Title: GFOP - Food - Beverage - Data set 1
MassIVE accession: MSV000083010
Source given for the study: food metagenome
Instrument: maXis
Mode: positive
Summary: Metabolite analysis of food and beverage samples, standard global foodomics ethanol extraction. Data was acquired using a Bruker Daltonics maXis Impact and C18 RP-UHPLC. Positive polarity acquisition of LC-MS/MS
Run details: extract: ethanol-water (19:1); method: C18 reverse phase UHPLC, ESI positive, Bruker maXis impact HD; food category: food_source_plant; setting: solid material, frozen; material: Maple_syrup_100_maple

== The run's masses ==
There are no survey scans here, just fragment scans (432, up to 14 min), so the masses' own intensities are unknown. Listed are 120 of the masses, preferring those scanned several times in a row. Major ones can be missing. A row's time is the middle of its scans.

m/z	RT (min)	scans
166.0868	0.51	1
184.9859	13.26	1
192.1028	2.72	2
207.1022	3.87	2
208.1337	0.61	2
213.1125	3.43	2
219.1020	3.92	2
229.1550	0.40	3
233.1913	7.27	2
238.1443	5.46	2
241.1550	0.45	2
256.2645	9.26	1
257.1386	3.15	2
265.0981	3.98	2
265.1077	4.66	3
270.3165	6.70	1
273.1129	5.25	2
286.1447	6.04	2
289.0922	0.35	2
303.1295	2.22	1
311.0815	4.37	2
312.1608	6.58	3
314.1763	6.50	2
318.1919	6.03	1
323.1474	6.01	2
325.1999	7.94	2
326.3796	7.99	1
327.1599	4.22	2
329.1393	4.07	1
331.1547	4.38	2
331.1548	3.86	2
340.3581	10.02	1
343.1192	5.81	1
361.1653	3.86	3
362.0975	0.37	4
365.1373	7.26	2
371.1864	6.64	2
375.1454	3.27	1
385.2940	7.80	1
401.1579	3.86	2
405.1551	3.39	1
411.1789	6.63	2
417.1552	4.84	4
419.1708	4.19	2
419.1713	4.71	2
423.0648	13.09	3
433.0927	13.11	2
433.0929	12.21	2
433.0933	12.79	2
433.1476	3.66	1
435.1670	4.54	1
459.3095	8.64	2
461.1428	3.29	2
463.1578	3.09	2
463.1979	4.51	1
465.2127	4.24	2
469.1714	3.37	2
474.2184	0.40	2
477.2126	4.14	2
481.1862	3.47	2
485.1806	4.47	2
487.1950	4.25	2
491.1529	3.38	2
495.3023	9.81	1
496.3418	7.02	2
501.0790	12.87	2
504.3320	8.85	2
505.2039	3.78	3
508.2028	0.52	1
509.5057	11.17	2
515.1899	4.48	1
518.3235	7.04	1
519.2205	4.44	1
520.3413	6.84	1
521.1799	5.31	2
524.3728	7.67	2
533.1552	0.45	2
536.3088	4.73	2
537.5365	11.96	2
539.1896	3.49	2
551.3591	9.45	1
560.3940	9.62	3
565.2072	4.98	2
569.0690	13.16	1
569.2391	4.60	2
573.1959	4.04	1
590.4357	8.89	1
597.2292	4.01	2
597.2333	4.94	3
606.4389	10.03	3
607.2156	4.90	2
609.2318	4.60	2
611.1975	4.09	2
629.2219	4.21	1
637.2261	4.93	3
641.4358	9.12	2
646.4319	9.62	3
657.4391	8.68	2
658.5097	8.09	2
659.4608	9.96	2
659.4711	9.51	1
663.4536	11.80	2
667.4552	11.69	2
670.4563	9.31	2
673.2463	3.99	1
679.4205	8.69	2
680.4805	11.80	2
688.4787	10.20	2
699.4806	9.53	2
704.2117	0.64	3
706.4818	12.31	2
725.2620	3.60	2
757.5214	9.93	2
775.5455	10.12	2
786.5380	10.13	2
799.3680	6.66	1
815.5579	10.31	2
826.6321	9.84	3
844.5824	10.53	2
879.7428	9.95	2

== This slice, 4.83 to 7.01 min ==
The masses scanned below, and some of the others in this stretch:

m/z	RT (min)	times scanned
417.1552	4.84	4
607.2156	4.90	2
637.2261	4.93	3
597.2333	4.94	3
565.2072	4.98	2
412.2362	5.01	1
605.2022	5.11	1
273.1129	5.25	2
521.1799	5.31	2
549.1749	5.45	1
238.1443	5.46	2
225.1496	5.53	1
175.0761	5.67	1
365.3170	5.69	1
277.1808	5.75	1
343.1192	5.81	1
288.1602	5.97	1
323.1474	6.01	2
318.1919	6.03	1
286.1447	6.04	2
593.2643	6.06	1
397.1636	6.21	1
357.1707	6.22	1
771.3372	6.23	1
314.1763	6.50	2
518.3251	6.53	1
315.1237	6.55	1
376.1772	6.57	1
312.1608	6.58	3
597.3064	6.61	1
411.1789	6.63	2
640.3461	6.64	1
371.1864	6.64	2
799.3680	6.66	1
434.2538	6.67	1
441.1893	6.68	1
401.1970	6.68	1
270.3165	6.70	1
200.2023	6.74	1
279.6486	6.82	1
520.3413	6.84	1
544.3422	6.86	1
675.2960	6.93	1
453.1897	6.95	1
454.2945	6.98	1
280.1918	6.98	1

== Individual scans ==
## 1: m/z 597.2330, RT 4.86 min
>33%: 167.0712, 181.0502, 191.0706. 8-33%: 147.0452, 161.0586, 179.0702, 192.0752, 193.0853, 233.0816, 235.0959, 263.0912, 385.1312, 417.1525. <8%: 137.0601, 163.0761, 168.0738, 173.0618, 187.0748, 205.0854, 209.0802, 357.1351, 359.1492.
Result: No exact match. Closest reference: HDPP-syringaresinol, COc1cc(C(=O)C(CO)Oc2c(OC)cc(C3OCC4C(c5cc(OC)c(O)c(OC)c5)OCC34)cc2OC)cc(OC)c1O ([M+H]+ 643.2385), shifted by -46.0055 (-CH2O2). That gives C32H36O11 ([M+H]+). The link is tentative.
Peak assignments:
  417.1525 = C29H21O3+
  385.1312 = C21H21O7+
  359.1492 = C20H23O6+
  357.1351 = C20H21O6+
  233.0816 = C13H13O4+
  191.0706 = C11H11O3+
  181.0502 = C9H9O4+
  179.0702 = C10H11O3+
  167.0712 = C9H11O3+
  163.0761 = C10H11O2+
  137.0601 = C8H9O2+

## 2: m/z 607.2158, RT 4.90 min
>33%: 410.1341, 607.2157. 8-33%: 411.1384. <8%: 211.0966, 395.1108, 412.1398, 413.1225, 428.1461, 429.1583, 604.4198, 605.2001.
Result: Likely formula C31H36O11 ([M+Na]+, ion C31H36NaO11+). Likely class: Furanoid lignans.
Peak assignments:
  607.2157 = C31H36NaO11+ (precursor)
  410.1341 = C21H23NaO7+•
  395.1108 = C20H20NaO7+
  211.0966 = C11H15O4+
Candidates for C31H36O11 [M+Na]+, with the chance of each:
  buddlenol B, COc1cc(C(O)C(CO)Oc2c(OC)cc(C3Oc4c(OC)cc(C=CCO)cc4C3CO)cc2OC)ccc1O (0.25)
  Hedyotol C, COc1cc(C(O)C(CO)Oc2c(OC)cc(C3OCC4C(c5ccc(O)c(OC)c5)OCC34)cc2OC)ccc1O (0.23)
  something else (0.52)

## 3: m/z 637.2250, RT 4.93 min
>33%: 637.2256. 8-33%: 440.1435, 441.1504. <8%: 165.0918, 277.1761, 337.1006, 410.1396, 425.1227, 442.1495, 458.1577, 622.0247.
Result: Likely formula C32H38O12 ([M+Na]+, ion C32H38NaO12+).

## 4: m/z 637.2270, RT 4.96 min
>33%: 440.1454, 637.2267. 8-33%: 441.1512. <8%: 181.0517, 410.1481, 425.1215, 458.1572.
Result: [M+Na]+ of C32H38O12; a weak lead is COc1ccc(C(O)C(CO)Oc2c(OC)cc(C3OCC4C(c5cc(OC)c(O)c(OC)c5)OCC34)cc2OC)cc1O or something close to it.
Peak assignments:
  637.2267 = C32H38NaO12+ (precursor)
  440.1454 = C22H25NaO8+•
  425.1215 = C21H22NaO8+

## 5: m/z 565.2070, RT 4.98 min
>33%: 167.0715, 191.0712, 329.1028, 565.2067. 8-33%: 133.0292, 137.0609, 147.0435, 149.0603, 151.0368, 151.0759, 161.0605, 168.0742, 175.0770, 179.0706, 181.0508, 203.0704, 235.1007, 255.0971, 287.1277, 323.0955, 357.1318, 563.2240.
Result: Ion formula C31H33O10+; adduct and structure open.
Peak assignments:
  565.2067 = C31H33O10+ (precursor)
  329.1028 = C18H17O6+
  203.0704 = C12H11O3+
  191.0712 = C11H11O3+
  181.0508 = C9H9O4+
  179.0706 = C10H11O3+
  175.0770 = C11H11O2+
  167.0715 = C9H11O3+
  161.0605 = C10H9O2+
  151.0759 = C9H11O2+
  149.0603 = C9H9O2+
  137.0609 = C8H9O2+
  133.0292 = C8H5O2+

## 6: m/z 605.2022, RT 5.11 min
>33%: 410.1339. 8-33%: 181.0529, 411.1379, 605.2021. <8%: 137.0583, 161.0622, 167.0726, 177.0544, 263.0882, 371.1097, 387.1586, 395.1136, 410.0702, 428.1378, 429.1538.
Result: Likely formula C31H34O11 ([M+Na]+, ion C31H34NaO11+).
Peak assignments:
  605.2021 = C31H34NaO11+ (precursor)
  410.1339 = C21H23NaO7+•
  137.0583 = C6H10NaO2+

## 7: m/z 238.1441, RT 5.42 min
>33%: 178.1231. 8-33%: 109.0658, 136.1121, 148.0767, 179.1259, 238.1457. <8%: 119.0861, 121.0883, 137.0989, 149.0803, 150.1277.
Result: Likely formula C13H19NO3 ([M+H]+, ion C13H20NO3+).
Peak assignments:
  238.1457 = C13H20NO3+ (precursor)
  178.1231 = C11H16NO+
  150.1277 = C10H16N+
  148.0767 = C9H10NO+
  136.1121 = C9H14N+
  119.0861 = C9H11+
  109.0658 = C7H9O+

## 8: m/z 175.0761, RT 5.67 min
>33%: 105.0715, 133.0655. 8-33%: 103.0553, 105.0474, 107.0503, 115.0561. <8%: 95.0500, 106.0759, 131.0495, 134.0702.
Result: Ion formula C11H11O2+; adduct and structure open.
Peak assignments:
  133.0655 = C9H9O+
  131.0495 = C9H7O+
  107.0503 = C7H7O+
  103.0553 = C8H7+
  95.0500 = C6H7O+
Candidates for C11H12O3 [M+H-H2O]+, with the chance of each:
  [4-[(1S)-1-hydroxyprop-2-enyl]phenyl] acetate, C=CC(O)c1ccc(OC(C)=O)cc1 (0.18)
  something else (0.82)

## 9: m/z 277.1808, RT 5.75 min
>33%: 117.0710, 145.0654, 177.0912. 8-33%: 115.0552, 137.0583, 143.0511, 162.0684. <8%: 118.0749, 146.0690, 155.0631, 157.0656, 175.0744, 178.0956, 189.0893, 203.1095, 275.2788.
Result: Level 2: 6-Gingerol | C17H26O4 | [M+H-H2O]+ | CCCCCC(O)CC(=O)CCc1ccc(O)c(OC)c1. Belongs to Phenols.
Peak assignments:
  177.0912 = C11H13O2+
  162.0684 = C10H10O2+•
  145.0654 = C10H9O+
  117.0710 = C9H9+
  115.0552 = C9H7+

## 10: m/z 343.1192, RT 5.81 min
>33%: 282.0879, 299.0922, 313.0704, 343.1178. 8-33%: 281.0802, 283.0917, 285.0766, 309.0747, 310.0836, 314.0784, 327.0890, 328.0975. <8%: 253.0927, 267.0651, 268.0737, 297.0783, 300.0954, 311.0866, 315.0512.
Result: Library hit: Scutellarein tetramethyl ether; C19H18O6; [M+H]+; O(C)c1cc2oc(-c3ccc(OC)cc3)cc(=O)c2c(OC)c1OC. The isomer zapotin (COc1cccc(OC)c1-c1cc(=O)c2c(OC)c(OC)ccc2o1) fits about as well.
Peak assignments:
  343.1178 = C19H19O6+ (precursor)
  327.0890 = C18H15O6+
  310.0836 = C18H14O5+•
  299.0922 = C17H15O5+
  297.0783 = C17H13O5+
  285.0766 = C16H13O5+

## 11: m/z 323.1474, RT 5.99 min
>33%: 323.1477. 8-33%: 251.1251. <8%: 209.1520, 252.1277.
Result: Tentative composition C15H24NaO6+. This ion alone may not settle the call.

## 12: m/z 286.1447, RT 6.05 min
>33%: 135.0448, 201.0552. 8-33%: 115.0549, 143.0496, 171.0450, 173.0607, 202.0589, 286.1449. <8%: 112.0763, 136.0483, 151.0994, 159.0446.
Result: Neutral formula C17H19NO3 ([M+H]+); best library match Piperine, SMILES O1COc2ccc(C=CC=CC(=O)N3CCCCC3)cc21.
Peak assignments:
  286.1449 = C17H20NO3+ (precursor)
  201.0552 = C12H9O3+ (piece *C(=O)C=CC=Cc1ccc2c(c1)OCO2)
  173.0607 = C11H9O2+ (piece *C=CC=Cc1ccc2c(c1)OCO2)
  171.0450 = C11H7O2+
  159.0446 = C10H7O2+
  143.0496 = C10H7O+
  135.0448 = C8H7O2+
  115.0549 = C9H7+
  112.0763 = C6H10NO+ (piece *C(=O)N1CCCCC1)

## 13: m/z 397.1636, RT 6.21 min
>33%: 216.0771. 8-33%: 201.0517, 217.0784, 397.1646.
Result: Likely C=CCc1cc(OC)c(OC(C)C(O)c2ccc(O)c(OC)c2)c(OC)c1 (C21H26O6, [M+Na]+).
Peak assignments:
  397.1646 = C21H26NaO6+ (precursor)
  216.0771 = C11H13NaO3+•
Candidates for C21H26O6 [M+Na]+, with the chance of each:
  C=CCc1cc(OC)c(OC(C)C(O)c2ccc(O)c(OC)c2)c(OC)c1 (0.78)
  something else (0.22)

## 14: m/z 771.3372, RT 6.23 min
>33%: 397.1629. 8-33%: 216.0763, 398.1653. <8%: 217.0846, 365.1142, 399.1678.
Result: Appears at about the same time as scan 13, and together they fit one molecule, C21H26O6, as [M+Na]+ there and [2M+Na]+ here. So this ion is probably C42H52NaO12+.
Peak assignments:
  397.1629 = C21H26NaO6+
  216.0763 = C11H13NaO3+•

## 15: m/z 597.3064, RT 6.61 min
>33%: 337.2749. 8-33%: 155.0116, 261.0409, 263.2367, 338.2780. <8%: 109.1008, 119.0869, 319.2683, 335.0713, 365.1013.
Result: A weak lead: LPI 18:2, C27H49O12P, [M+H]+.
Peak assignments:
  337.2749 = C21H37O3+
  261.0409 = C13H9O6+
  155.0116 = C3H8O5P+

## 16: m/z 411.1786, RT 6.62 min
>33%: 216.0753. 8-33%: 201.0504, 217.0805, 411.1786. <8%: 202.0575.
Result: Ion formula C22H28NaO6+; adduct and structure open. A better scan would help confirm this.

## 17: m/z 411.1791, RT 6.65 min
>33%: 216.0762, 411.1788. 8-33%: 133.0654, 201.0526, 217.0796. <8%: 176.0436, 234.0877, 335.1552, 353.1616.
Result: Likely formula C22H28O6 ([M+Na]+, ion C22H28NaO6+).
Peak assignments:
  411.1788 = C22H28NaO6+ (precursor)
  216.0762 = C11H13NaO3+•
  201.0526 = C10H10NaO3+
  133.0654 = C9H9O+

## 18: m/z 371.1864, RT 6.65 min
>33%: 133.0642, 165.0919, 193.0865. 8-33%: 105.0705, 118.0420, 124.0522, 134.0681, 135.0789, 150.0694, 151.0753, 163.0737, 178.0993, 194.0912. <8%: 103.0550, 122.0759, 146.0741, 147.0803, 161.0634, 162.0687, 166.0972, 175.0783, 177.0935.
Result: Ion formula C22H27O5+; adduct and structure open.
Peak assignments:
  193.0865 = C11H13O3+
  178.0993 = C11H14O2+•
  165.0919 = C10H13O2+
  151.0753 = C9H11O2+
  124.0522 = C7H8O2+•
  118.0420 = C8H6O+•
  105.0705 = C8H9+
  103.0550 = C8H7+

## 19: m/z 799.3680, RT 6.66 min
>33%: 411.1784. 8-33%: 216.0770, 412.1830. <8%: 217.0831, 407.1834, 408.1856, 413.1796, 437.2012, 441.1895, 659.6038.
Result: Elutes with scan 17, and together they fit one molecule, C22H28O6, as [M+Na]+ there and [2M+Na]+ here. That would make the ion C44H56NaO12+.
Peak assignments:
  441.1895 = C23H30NaO7+
  437.2012 = C17H34NaO11+
  413.1796 = C18H30NaO9+
  411.1784 = C22H28NaO6+
  216.0770 = C11H13NaO3+•

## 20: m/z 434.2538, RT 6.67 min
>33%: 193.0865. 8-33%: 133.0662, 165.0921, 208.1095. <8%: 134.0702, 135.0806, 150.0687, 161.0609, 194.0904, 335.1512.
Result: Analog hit: 2-(4-Allyl-2,6-dimethoxyphenoxy)-1-(3,4,5-trimethoxyphenyl)-1-propanol | C=CCc1cc(OC)c(OC(C)C(O)c2cc(OC)c(OC)c(OC)c2)c(OC)c1 | [M+NH4]+ | delta -1.9793 | +CH2 -O. Likely C24H32O6, observed as [M+NH4]+. The formula is firmer than the structure.
Peak assignments:
  208.1095 = C12H16O3+•
  193.0865 = C11H13O3+
  165.0921 = C10H13O2+
  161.0609 = C10H9O2+
  135.0806 = C9H11O+
  133.0662 = C9H9O+

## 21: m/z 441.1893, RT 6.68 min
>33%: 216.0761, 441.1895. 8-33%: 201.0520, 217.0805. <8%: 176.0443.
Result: [M+Na]+ of 2-(4-Allyl-2,6-dimethoxyphenoxy)-1-(3,4,5-trimethoxyphenyl)-1-propanol (C23H30O7); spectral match. C=CCc1cc(OC)c(OC(C)C(O)c2cc(OC)c(OC)c(OC)c2)c(OC)c1. (Lignans, neolignans and related compounds).
Peak assignments:
  441.1895 = C23H30NaO7+ (precursor)
  216.0761 = C11H13NaO3+•

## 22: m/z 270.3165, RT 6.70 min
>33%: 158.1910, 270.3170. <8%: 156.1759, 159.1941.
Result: Likely Dimethyldioctylammonium, CCCCCCCC[N+](C)(C)CCCCCCCC (C18H40N, [M]+). Likely class: Organonitrogen compounds.
Peak assignments:
  270.3170 = C18H40N+ (precursor)
  158.1910 = C10H24N+
  156.1759 = C10H22N+
Candidates for C18H40N [M]+, with the chance of each:
  Dimethyldioctylammonium, CCCCCCCC[N+](C)(C)CCCCCCCC (0.83)
  something else (0.17)

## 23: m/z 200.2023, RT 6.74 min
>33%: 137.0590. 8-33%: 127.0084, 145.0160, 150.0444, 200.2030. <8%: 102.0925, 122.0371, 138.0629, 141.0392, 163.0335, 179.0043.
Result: Tentative composition C12H26NO+. A better scan would help confirm this. Much of the strong signal is not assigned to this ion.

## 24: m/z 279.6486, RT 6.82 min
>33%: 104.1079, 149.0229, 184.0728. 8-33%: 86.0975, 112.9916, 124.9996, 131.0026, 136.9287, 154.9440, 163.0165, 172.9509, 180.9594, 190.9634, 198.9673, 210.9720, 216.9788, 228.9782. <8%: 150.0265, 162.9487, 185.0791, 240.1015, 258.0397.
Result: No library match. Formula: undetermined.

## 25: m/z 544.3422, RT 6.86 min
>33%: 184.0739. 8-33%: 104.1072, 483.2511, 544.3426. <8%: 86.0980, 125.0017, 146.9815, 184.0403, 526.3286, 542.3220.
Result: Likely the lipid LPC 20:4 (C28H50NO7P, [M+H]+).
Peak assignments:
  544.3426 = C28H51NO7P+ (precursor)
  184.0739 = C5H15NO4P+
  104.1072 = C5H14NO+

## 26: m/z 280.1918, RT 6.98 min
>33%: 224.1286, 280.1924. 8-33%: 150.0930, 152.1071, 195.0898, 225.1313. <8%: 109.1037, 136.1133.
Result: Likely formula C16H25NO3 ([M+H]+, ion C16H26NO3+).
Peak assignments:
  280.1924 = C16H26NO3+ (precursor)
  224.1286 = C12H18NO3+
  195.0898 = C10H13NO3+•
  152.1071 = C9H14NO+
  150.0930 = C9H12NO+

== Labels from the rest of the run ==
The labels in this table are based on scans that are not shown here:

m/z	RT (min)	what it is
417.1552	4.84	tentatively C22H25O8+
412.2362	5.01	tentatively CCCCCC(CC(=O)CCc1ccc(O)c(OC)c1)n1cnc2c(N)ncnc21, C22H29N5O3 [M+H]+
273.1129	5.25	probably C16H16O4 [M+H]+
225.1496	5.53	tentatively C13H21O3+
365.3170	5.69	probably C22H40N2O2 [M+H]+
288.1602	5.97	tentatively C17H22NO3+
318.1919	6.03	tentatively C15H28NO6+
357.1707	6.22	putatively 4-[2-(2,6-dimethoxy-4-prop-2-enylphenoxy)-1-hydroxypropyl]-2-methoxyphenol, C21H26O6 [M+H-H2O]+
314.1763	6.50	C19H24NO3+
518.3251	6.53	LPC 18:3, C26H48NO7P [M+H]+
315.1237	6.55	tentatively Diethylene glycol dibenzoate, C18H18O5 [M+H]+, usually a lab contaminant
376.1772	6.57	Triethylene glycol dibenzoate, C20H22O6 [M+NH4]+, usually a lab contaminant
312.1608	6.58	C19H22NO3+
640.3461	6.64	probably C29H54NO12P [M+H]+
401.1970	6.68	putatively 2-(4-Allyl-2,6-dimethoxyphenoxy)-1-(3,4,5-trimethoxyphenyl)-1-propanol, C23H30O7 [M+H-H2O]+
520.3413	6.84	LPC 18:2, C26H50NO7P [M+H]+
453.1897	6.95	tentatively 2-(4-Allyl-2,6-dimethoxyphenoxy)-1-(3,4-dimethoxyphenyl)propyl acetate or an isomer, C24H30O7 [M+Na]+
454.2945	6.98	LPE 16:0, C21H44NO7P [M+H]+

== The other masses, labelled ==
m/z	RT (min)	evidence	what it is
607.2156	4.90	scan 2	probably C31H36O11 [M+Na]+
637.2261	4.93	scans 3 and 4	tentatively COc1ccc(C(O)C(CO)Oc2c(OC)cc(C3OCC4C(c5cc(OC)c(O)c(OC)c5)OCC34)cc2OC)cc1O or an isomer, C32H38O12 [M+Na]+
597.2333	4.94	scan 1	probably C32H36O11 [M+H]+
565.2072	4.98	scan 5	C31H33O10+
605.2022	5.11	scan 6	probably C31H34O11 [M+Na]+
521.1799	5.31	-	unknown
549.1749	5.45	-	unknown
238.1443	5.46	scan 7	probably C13H19NO3 [M+H]+
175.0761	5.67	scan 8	C11H11O2+
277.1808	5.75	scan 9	putatively 6-Gingerol, C17H26O4 [M+H-H2O]+
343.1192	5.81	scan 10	putatively Scutellarein tetramethyl ether or an isomer, C19H18O6 [M+H]+
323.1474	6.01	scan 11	tentatively C15H24NaO6+
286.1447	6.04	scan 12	putatively Piperine, C17H19NO3 [M+H]+
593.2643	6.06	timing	probably [2M+Na]+ of the molecule that gives 286.1447 (putatively Piperine)
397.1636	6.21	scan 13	likely C=CCc1cc(OC)c(OC(C)C(O)c2ccc(O)c(OC)c2)c(OC)c1, C21H26O6 [M+Na]+
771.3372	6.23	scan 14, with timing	probably [2M+Na]+ of the molecule that gives 397.1636 (C21H26O6)
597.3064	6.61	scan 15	tentatively LPI 18:2, C27H49O12P [M+H]+
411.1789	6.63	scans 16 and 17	probably C22H28O6 [M+Na]+
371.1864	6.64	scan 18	C22H27O5+
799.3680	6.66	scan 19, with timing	probably [2M+Na]+ of the molecule that gives 411.1789 (C22H28O6)
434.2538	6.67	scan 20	probably C24H32O6 [M+NH4]+
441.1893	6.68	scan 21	putatively 2-(4-Allyl-2,6-dimethoxyphenoxy)-1-(3,4,5-trimethoxyphenyl)-1-propanol, C23H30O7 [M+Na]+
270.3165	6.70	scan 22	likely Dimethyldioctylammonium, C18H40N [M]+, usually a lab contaminant
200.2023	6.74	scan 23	tentatively C12H26NO+ (the spectrum may be mixed)
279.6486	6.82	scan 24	unknown
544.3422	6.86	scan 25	likely LPC 20:4, C28H50NO7P [M+H]+
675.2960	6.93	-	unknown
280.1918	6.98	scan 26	probably C16H25NO3 [M+H]+

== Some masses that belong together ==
- At 6.04 min, 2 masses probably come from one molecule, putatively Piperine (C17H19NO3): 286.1447 [M+H]+ and 593.2643 [2M+Na]+.
- At 6.21 min, 2 masses probably come from one molecule, likely C=CCc1cc(OC)c(OC(C)C(O)c2ccc(O)c(OC)c2)c(OC)c1 (C21H26O6): 397.1636 [M+Na]+ and 771.3372 [2M+Na]+.
- At 6.63 min, 2 masses probably come from one molecule, C22H28O6: 411.1789 [M+Na]+ and 799.3680 [2M+Na]+.